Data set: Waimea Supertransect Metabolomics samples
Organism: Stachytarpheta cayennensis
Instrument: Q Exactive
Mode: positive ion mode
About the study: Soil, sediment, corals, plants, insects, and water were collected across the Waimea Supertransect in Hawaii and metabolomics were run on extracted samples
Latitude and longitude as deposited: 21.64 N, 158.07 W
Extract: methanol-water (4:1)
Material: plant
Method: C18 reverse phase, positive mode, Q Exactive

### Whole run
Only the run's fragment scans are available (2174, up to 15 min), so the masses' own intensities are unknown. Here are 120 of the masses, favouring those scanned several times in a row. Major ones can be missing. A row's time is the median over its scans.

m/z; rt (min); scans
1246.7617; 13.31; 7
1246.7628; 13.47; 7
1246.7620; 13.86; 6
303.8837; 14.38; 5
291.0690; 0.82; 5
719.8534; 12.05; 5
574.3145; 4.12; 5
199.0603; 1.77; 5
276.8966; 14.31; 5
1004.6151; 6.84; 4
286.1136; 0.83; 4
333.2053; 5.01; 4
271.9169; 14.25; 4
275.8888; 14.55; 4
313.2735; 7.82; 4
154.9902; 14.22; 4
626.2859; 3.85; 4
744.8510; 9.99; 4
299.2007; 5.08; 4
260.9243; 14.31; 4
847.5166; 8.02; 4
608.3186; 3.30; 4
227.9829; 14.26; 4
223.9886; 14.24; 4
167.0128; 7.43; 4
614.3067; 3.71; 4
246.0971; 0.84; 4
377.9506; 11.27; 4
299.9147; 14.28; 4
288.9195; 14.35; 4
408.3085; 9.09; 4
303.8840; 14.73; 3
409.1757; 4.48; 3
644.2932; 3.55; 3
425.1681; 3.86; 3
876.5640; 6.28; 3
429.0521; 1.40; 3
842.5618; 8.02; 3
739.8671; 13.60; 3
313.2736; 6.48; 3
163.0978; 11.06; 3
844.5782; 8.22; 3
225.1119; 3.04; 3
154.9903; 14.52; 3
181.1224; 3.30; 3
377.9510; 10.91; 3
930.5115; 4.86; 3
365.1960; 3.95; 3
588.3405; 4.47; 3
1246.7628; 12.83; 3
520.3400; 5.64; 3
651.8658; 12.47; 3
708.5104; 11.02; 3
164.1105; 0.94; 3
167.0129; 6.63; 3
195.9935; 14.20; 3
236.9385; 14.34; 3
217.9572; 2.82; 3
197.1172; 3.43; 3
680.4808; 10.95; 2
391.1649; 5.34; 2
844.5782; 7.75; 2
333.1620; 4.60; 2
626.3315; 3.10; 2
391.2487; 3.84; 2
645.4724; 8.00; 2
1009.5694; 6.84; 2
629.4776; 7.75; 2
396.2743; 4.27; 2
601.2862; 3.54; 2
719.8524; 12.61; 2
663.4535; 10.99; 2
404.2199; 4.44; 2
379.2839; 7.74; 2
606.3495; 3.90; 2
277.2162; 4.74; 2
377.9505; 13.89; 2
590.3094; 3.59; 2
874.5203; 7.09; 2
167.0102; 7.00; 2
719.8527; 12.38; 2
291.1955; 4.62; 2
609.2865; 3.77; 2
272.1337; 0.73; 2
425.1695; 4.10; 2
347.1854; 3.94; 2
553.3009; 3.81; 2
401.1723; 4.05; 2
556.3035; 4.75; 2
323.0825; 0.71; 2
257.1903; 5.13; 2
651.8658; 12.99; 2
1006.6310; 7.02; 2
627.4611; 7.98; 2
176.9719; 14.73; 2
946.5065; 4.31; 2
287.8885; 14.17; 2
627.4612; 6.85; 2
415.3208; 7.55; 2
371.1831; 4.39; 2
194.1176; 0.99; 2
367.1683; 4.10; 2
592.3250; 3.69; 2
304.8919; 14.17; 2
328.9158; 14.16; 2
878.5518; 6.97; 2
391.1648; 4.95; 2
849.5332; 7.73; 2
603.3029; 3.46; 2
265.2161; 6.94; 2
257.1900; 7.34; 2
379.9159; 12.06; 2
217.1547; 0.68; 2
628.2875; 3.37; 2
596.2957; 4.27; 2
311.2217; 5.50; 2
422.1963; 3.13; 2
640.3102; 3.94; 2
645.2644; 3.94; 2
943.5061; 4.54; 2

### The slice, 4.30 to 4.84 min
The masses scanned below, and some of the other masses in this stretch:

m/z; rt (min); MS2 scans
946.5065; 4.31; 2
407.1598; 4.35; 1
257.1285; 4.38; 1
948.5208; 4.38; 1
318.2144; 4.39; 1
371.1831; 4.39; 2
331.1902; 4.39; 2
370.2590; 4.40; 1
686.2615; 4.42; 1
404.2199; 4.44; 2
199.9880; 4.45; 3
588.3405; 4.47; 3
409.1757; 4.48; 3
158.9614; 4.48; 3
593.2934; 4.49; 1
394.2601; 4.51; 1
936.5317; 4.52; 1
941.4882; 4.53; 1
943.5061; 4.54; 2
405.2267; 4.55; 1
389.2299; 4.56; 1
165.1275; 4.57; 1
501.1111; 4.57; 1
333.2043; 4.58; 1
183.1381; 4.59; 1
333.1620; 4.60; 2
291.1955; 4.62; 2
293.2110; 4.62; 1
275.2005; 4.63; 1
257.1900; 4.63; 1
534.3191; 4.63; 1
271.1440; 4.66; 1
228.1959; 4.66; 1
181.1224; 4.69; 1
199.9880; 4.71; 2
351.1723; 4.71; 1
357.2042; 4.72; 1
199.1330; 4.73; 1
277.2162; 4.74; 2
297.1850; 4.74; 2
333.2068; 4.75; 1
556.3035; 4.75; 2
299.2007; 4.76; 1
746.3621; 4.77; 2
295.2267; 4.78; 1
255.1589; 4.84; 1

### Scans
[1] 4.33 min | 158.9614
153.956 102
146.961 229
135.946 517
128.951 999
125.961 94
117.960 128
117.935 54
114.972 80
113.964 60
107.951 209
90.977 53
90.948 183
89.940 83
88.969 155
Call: Reads as salt cluster ion.

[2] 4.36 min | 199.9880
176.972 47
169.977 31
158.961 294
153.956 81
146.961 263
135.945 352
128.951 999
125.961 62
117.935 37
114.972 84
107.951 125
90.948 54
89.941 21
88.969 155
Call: Reads as inorganic or metal-containing ion.

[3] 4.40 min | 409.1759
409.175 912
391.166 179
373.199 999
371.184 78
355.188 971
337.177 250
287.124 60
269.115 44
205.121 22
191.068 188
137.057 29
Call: C20H31ClNaO5+; most likely C20H31ClO5 as [M+Na]+. No structure assigned.
Peak formulas, by exact mass:
- m/z 191.068 C9H12NaO3+
- m/z 269.115 C11H22ClO5+
- m/z 373.199 C20H30NaO5+
- m/z 391.166 C20H29ClNaO4+
- m/z 409.175 precursor

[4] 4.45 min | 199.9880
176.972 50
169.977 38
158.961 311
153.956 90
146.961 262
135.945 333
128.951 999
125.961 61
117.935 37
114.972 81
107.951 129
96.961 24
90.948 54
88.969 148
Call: Reads as inorganic or metal-containing ion.

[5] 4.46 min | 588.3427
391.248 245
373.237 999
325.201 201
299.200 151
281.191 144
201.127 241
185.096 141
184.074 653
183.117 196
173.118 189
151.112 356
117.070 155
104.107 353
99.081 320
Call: Formula candidates: C35H46N3O5+, score 0.18. By mass alone: 173.118 C9H17O3+, 117.070 C9H9+, 104.107 C5H14NO+, 99.081 C6H11O+. Commonly read as 104.107 (choline), though other structures fit.

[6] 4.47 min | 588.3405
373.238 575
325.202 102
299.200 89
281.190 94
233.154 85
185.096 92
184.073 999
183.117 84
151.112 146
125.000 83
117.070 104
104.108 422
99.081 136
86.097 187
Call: By mass alone: 151.112 C10H15O+, 117.070 C9H9+, 104.108 C5H14NO+, 99.081 C6H11O+, 86.097 C5H12N+. Commonly read as 104.108 (choline), though other structures fit.

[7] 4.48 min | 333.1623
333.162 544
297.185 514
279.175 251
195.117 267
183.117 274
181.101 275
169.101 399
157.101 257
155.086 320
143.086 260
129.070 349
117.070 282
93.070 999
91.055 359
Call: Formula candidates: C20H26ClO2+, score 0.28. By mass alone: 169.101 C13H13+, 157.101 C12H13+, 155.086 C12H11+, 143.086 C11H11+, 129.070 C10H9+, 117.070 C9H9+, 93.070 C7H9+, 91.055 C7H7+. Commonly read as 91.055 (benzyl or tropylium), though other structures fit.

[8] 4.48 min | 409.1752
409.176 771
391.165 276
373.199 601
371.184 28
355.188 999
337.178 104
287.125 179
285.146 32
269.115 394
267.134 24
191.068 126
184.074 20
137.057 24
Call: C20H31ClNaO5+; most likely C20H31ClO5 as [M+Na]+. No structure assigned.
Peak formulas, by exact mass:
- m/z 191.068 C9H12NaO3+
- m/z 287.125 C15H20NaO4+
- m/z 373.199 C20H30NaO5+
- m/z 391.165 C20H29ClNaO4+
- m/z 409.176 precursor

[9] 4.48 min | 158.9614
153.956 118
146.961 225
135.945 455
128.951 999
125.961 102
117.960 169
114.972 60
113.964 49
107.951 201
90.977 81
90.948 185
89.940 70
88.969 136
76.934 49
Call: Reads as salt cluster ion.

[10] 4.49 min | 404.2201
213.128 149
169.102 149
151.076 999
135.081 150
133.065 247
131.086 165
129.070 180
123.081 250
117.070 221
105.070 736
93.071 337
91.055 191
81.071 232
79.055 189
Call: Appears at about the same time as scan 3, and together they fit one molecule, C20H31ClO5, as [M+Na]+ there and [M+NH4]+ here. The ion is then C20H35ClNO5+.
Peak formulas, by exact mass:
- m/z 79.055 C6H7+
- m/z 81.071 C6H9+
- m/z 91.055 C7H7+
- m/z 93.071 C7H9+
- m/z 105.070 C8H9+
- m/z 117.070 C9H9+
- m/z 123.081 C8H11O+
- m/z 129.070 C10H9+
- m/z 131.086 C10H11+
- m/z 133.065 C9H9O+
- m/z 135.081 C9H11O+
- m/z 151.076 C9H11O2+
- m/z 169.102 C13H13+
- m/z 213.128 C15H17O+

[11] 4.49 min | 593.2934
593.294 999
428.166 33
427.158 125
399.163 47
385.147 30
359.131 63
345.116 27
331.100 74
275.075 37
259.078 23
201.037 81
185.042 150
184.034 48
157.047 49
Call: Best ion formula, uncertain: C29H46NaO11+.
Peak formulas, by exact mass:
- m/z 157.047 C5H10NaO4+
- m/z 185.042 C6H10NaO5+
- m/z 201.037 C6H10NaO6+
- m/z 275.075 C9H16NaO8+
- m/z 331.100 C12H20NaO9+
- m/z 345.116 C13H22NaO9+
- m/z 359.131 C14H24NaO9+
- m/z 385.147 C16H26NaO9+
- m/z 399.163 C17H28NaO9+
- m/z 427.158 C18H28NaO10+
- m/z 428.166 C18H29NaO10+•
- m/z 593.294 precursor

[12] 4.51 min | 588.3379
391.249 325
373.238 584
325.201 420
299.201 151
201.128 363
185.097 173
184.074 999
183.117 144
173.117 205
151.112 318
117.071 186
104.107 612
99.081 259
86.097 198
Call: By mass alone: 151.112 C10H15O+, 117.071 C9H9+, 104.107 C5H14NO+, 99.081 C6H11O+, 86.097 C5H12N+. Commonly read as 104.107 (choline), though other structures fit.

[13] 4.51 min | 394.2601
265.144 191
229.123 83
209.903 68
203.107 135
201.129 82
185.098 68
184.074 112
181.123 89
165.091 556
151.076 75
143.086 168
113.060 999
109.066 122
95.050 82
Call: Formula candidates: C22H36NO5+, score 0.23. By mass alone: 151.076 C9H11O2+, 143.086 C11H11+, 113.060 C6H9O2+, 109.066 C7H9O+.

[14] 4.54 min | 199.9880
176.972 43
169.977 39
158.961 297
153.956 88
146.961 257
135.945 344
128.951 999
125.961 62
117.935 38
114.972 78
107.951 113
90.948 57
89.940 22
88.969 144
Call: Reads as inorganic or metal-containing ion.

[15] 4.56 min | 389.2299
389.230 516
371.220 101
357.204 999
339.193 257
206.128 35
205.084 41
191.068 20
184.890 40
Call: C21H34NaO5+; most likely C21H34O5 as [M+Na]+. No structure assigned.
Structure candidates for C21H34O5 [M+Na]+, most likely first:
- 8-acetyl-9-formyl-12-methoxyheptadeca-5,10-dienoic acid, CCCCCC(C=CC(C=O)C(CC=CCCCC(=O)O)C(C)=O)OC: 0.26
- something else: 0.74
Peak formulas, by exact mass:
- m/z 205.084 C10H14NaO3+
- m/z 357.204 C20H30NaO4+
- m/z 371.220 C21H32NaO4+
- m/z 389.230 precursor

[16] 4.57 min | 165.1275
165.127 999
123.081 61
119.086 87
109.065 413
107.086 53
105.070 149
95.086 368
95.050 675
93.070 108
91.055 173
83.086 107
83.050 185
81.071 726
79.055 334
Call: Ion formula C11H17O+; adduct and structure open.
Peak formulas, by exact mass:
- m/z 79.055 C6H7+
- m/z 81.071 C6H9+
- m/z 83.050 C5H7O+
- m/z 83.086 C6H11+
- m/z 91.055 C7H7+
- m/z 93.070 C7H9+
- m/z 95.050 C6H7O+
- m/z 95.086 C7H11+
- m/z 105.070 C8H9+
- m/z 107.086 C8H11+
- m/z 109.065 C7H9O+
- m/z 119.086 C9H11+
- m/z 123.081 C8H11O+
- m/z 165.127 precursor

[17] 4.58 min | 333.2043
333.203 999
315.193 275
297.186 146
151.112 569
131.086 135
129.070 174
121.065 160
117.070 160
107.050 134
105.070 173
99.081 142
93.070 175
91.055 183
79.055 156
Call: By mass alone: 131.086 C10H11+, 129.070 C10H9+, 121.065 C8H9O+, 117.070 C9H9+, 107.050 C7H7O+, 105.070 C8H9+, 99.081 C6H11O+, 93.070 C7H9+, 91.055 C7H7+, 79.055 C6H7+. Commonly read as 91.055 (benzyl or tropylium), though other structures fit.

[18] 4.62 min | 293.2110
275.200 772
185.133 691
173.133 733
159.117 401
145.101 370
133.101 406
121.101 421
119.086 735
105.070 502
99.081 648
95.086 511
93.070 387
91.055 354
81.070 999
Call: Ion formula C18H29O3+; adduct and structure open.
Peak formulas, by exact mass:
- m/z 81.070 C6H9+
- m/z 91.055 C7H7+
- m/z 93.070 C7H9+
- m/z 95.086 C7H11+
- m/z 99.081 C6H11O+
- m/z 105.070 C8H9+
- m/z 119.086 C9H11+
- m/z 121.101 C9H13+
- m/z 133.101 C10H13+
- m/z 145.101 C11H13+
- m/z 159.117 C12H15+
- m/z 173.133 C13H17+
- m/z 275.200 C18H27O2+

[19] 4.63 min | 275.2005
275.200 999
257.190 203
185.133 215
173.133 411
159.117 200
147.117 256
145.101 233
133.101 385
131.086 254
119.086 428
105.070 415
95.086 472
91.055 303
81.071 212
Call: Ion formula C18H27O2+; adduct and structure open. Likely class: Fatty Acyls.
Peak formulas, by exact mass:
- m/z 81.071 C6H9+
- m/z 91.055 C7H7+
- m/z 95.086 C7H11+
- m/z 105.070 C8H9+
- m/z 119.086 C9H11+
- m/z 131.086 C10H11+
- m/z 133.101 C10H13+
- m/z 145.101 C11H13+
- m/z 147.117 C11H15+
- m/z 159.117 C12H15+
- m/z 173.133 C13H17+
- m/z 185.133 C14H17+
- m/z 257.190 C18H25O+
- m/z 275.200 precursor

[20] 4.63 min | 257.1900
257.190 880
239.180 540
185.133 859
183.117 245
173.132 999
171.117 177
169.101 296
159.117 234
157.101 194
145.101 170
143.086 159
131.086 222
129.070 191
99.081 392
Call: Best ion formula, uncertain: C18H25O+. Another ion of the same compound would help confirm this.
Peak formulas, by exact mass:
- m/z 99.081 C6H11O+
- m/z 129.070 C10H9+
- m/z 131.086 C10H11+
- m/z 143.086 C11H11+
- m/z 145.101 C11H13+
- m/z 157.101 C12H13+
- m/z 159.117 C12H15+
- m/z 169.101 C13H13+
- m/z 171.117 C13H15+
- m/z 173.132 C13H17+
- m/z 183.117 C14H15+
- m/z 185.133 C14H17+
- m/z 239.180 C18H23+
- m/z 257.190 precursor

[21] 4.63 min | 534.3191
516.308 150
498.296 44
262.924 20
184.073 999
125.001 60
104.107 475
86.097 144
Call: Probably PC 18:2, C26H48NO8P, as [M+H]+.
Peak formulas, by exact mass:
- m/z 86.097 C5H12N+
- m/z 104.107 C5H14NO+
- m/z 125.001 C2H6O4P+
- m/z 184.073 C5H15NO4P+
- m/z 516.308 C26H47NO7P+

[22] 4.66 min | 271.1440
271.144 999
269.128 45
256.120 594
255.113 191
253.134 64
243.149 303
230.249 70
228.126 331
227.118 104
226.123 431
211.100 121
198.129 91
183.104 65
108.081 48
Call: C16H19N2O2+; most likely C16H18N2O2 as [M+H]+. No structure assigned.
Peak formulas, by exact mass:
- m/z 108.081 C7H10N+
- m/z 183.104 C13H13N+•
- m/z 198.129 C14H16N+
- m/z 211.100 C14H13NO+•
- m/z 226.123 C15H16NO+
- m/z 227.118 C14H15N2O+
- m/z 228.126 C14H16N2O+•
- m/z 243.149 C15H19N2O+
- m/z 253.134 C16H17N2O+
- m/z 255.113 C15H15N2O2+
- m/z 256.120 C15H16N2O2+•
- m/z 271.144 precursor

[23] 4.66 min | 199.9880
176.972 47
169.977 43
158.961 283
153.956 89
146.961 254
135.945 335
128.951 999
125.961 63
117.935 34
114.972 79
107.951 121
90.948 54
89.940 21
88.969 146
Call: Reads as inorganic or metal-containing ion.

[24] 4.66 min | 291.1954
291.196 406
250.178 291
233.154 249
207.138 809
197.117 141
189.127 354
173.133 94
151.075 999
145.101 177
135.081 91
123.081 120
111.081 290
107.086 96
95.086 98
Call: Ion formula C18H27O3+; adduct and structure open.
Peak formulas, by exact mass:
- m/z 95.086 C7H11+
- m/z 107.086 C8H11+
- m/z 111.081 C7H11O+
- m/z 123.081 C8H11O+
- m/z 135.081 C9H11O+
- m/z 145.101 C11H13+
- m/z 151.075 C9H11O2+
- m/z 173.133 C13H17+
- m/z 189.127 C13H17O+
- m/z 197.117 C11H17O3+
- m/z 207.138 C13H19O2+
- m/z 233.154 C15H21O2+
- m/z 291.196 precursor

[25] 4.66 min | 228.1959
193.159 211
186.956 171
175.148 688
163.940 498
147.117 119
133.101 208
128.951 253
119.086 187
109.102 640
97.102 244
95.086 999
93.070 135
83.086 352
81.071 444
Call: Ion formula C13H26NO2+; adduct and structure open.
Peak formulas, by exact mass:
- m/z 81.071 C6H9+
- m/z 83.086 C6H11+
- m/z 93.070 C7H9+
- m/z 95.086 C7H11+
- m/z 97.102 C7H13+
- m/z 109.102 C8H13+
- m/z 119.086 C9H11+
- m/z 133.101 C10H13+
- m/z 147.117 C11H15+
- m/z 175.148 C13H19+
- m/z 193.159 C13H21O+

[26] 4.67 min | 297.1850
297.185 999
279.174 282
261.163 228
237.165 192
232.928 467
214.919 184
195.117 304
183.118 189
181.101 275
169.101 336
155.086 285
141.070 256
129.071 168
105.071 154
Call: Ion formula C20H25O2+; adduct and structure open.
Peak formulas, by exact mass:
- m/z 105.071 C8H9+
- m/z 129.071 C10H9+
- m/z 141.070 C11H9+
- m/z 155.086 C12H11+
- m/z 169.101 C13H13+
- m/z 183.118 C14H15+
- m/z 195.117 C15H15+
- m/z 237.165 C18H21+
- m/z 297.185 precursor

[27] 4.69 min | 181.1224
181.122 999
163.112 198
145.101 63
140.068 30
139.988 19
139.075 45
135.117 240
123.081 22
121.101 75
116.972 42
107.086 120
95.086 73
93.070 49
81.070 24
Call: [M+H]+, C11H16O2, CC1(C)CCCC2(C)OC(=O)C=C12, Dihydroactinidiolide [level 2].
Peak formulas, by exact mass:
- m/z 81.070 C6H9+
- m/z 93.070 C7H9+
- m/z 95.086 C7H11+
- m/z 107.086 C8H11+
- m/z 121.101 C9H13+
- m/z 123.081 C8H11O+
- m/z 135.117 C10H15+
- m/z 139.075 C8H11O2+
- m/z 145.101 C11H13+
- m/z 163.112 C11H15O+
- m/z 181.122 precursor

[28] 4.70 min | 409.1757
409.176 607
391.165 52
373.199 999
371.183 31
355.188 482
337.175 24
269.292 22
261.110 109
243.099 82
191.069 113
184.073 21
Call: C20H31ClNaO5+; most likely C20H31ClO5 as [M+Na]+. No structure assigned.
Peak formulas, by exact mass:
- m/z 191.069 C9H12NaO3+
- m/z 261.110 C13H18NaO4+
- m/z 373.199 C20H30NaO5+
- m/z 391.165 C20H29ClNaO4+
- m/z 409.176 precursor

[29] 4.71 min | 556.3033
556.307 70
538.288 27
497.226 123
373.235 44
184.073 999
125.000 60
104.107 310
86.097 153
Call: C28H47NO8P+; most likely C28H46NO8P as [M+H]+. No structure assigned.
Peak formulas, by exact mass:
- m/z 86.097 C5H12N+
- m/z 104.107 C5H14NO+
- m/z 125.000 C2H6O4P+
- m/z 184.073 C5H15NO4P+
- m/z 373.235 C16H38O7P+
- m/z 556.307 precursor

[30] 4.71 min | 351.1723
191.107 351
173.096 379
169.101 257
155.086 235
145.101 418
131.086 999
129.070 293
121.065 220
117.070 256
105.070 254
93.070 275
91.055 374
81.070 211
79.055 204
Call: Best ion formula, uncertain: C20H28ClO3+.
Peak formulas, by exact mass:
- m/z 79.055 C6H7+
- m/z 81.070 C6H9+
- m/z 91.055 C7H7+
- m/z 93.070 C7H9+
- m/z 105.070 C8H9+
- m/z 117.070 C9H9+
- m/z 121.065 C8H9O+
- m/z 129.070 C10H9+
- m/z 131.086 C10H11+
- m/z 145.101 C11H13+
- m/z 155.086 C12H11+
- m/z 169.101 C13H13+
- m/z 173.096 C12H13O+
- m/z 191.107 C12H15O2+

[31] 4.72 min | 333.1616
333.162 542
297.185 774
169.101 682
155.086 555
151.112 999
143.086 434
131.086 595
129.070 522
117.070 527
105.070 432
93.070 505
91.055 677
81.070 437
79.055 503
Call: Precursor loses HCl to 297.185. By mass alone: 169.101 C13H13+, 155.086 C12H11+, 151.112 C10H15O+, 143.086 C11H11+, 131.086 C10H11+, 129.070 C10H9+, 117.070 C9H9+, 105.070 C8H9+, 93.070 C7H9+, 91.055 C7H7+, 81.070 C6H9+, 79.055 C6H7+. Commonly read as 91.055 (benzyl or tropylium), though other structures fit.

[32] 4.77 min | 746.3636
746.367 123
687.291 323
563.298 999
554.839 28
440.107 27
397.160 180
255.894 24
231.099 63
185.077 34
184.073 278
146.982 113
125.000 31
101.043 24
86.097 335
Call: Precursor loses C3H9N to 687.291. By mass alone: 86.097 C5H12N+.

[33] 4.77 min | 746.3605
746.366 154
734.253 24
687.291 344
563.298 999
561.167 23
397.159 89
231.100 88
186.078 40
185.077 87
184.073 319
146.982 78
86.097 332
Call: Precursor loses C3H9N to 687.291. By mass alone: 86.097 C5H12N+.

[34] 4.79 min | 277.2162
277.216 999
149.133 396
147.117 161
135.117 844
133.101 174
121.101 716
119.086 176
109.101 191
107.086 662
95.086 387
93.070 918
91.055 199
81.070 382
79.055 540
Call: Ion formula C18H29O2+; adduct and structure open.
Peak formulas, by exact mass:
- m/z 79.055 C6H7+
- m/z 81.070 C6H9+
- m/z 91.055 C7H7+
- m/z 93.070 C7H9+
- m/z 95.086 C7H11+
- m/z 107.086 C8H11+
- m/z 109.101 C8H13+
- m/z 119.086 C9H11+
- m/z 121.101 C9H13+
- m/z 133.101 C10H13+
- m/z 135.117 C10H15+
- m/z 147.117 C11H15+
- m/z 149.133 C11H17+
- m/z 277.216 precursor

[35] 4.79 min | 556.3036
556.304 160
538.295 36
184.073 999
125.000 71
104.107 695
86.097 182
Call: C28H47NO8P+; most likely C28H46NO8P as [M+H]+. No structure assigned. Likely class: Glycerophospholipids.
Peak formulas, by exact mass:
- m/z 86.097 C5H12N+
- m/z 104.107 C5H14NO+
- m/z 125.000 C2H6O4P+
- m/z 184.073 C5H15NO4P+
- m/z 556.304 precursor

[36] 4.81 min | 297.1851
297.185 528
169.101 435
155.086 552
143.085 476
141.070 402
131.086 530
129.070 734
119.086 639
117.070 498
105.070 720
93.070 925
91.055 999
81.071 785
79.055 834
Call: Ion formula C20H25O2+; adduct and structure open.
Peak formulas, by exact mass:
- m/z 79.055 C6H7+
- m/z 81.071 C6H9+
- m/z 91.055 C7H7+
- m/z 93.070 C7H9+
- m/z 105.070 C8H9+
- m/z 117.070 C9H9+
- m/z 119.086 C9H11+
- m/z 129.070 C10H9+
- m/z 131.086 C10H11+
- m/z 141.070 C11H9+
- m/z 143.085 C11H11+
- m/z 155.086 C12H11+
- m/z 169.101 C13H13+
- m/z 297.185 precursor

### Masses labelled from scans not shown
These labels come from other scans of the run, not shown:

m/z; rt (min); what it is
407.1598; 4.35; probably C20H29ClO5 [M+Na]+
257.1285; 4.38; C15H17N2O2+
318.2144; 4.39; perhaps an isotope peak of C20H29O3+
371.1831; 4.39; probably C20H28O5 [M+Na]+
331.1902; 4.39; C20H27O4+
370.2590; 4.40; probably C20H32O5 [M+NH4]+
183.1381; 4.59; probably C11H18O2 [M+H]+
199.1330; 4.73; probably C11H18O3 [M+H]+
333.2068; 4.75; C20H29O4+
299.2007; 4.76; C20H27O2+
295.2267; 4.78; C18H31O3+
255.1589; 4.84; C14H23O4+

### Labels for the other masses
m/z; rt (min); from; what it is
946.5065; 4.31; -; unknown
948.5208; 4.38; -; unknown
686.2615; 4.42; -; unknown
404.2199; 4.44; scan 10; probably C20H31ClO5 [M+NH4]+
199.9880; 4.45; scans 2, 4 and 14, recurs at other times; probably an inorganic or metal-containing ion (perhaps background, or a peak's tail)
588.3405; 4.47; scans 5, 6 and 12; unknown
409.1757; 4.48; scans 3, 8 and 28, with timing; probably [M+Na]+ of the molecule that gives 404.2199 (C20H31ClO5)
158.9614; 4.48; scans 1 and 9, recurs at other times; probably a salt cluster ion (perhaps background, or a peak's tail)
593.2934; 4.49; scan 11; tentatively C29H46NaO11+
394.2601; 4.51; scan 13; unknown
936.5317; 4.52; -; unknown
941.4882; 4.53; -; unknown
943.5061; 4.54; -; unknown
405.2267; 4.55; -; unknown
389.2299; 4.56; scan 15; probably C21H34O5 [M+Na]+
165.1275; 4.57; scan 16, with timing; probably [M+H-H2O]+ of the molecule that gives 183.1381 (C11H18O2)
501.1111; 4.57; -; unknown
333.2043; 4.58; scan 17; unknown
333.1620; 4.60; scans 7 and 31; unknown
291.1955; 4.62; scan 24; C18H27O3+
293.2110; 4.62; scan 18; C18H29O3+
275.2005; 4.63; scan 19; C18H27O2+
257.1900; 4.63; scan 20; tentatively C18H25O+
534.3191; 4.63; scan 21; likely PC 18:2, C26H48NO8P [M+H]+
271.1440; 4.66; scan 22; probably C16H18N2O2 [M+H]+
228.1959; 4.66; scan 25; C13H26NO2+
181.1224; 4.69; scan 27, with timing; putatively Dihydroactinidiolide, C11H16O2 [M+H]+, though it may just be [M+H-H2O]+ of the molecule that gives 199.1330 (C11H18O3)
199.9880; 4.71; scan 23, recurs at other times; probably an inorganic or metal-containing ion (perhaps background, or a peak's tail)
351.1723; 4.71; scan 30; tentatively C20H28ClO3+
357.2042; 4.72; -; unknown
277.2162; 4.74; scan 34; C18H29O2+
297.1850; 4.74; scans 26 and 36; C20H25O2+
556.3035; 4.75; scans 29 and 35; probably C28H46NO8P [M+H]+
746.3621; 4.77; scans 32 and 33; unknown

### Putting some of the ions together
- At 4.44 min, 2 masses probably come from one molecule, C20H31ClO5: 404.2199 [M+NH4]+ and 409.1757 [M+Na]+.
- At 4.59 min, 2 masses probably come from one molecule, C11H18O2: 183.1381 [M+H]+ and 165.1275 [M+H-H2O]+.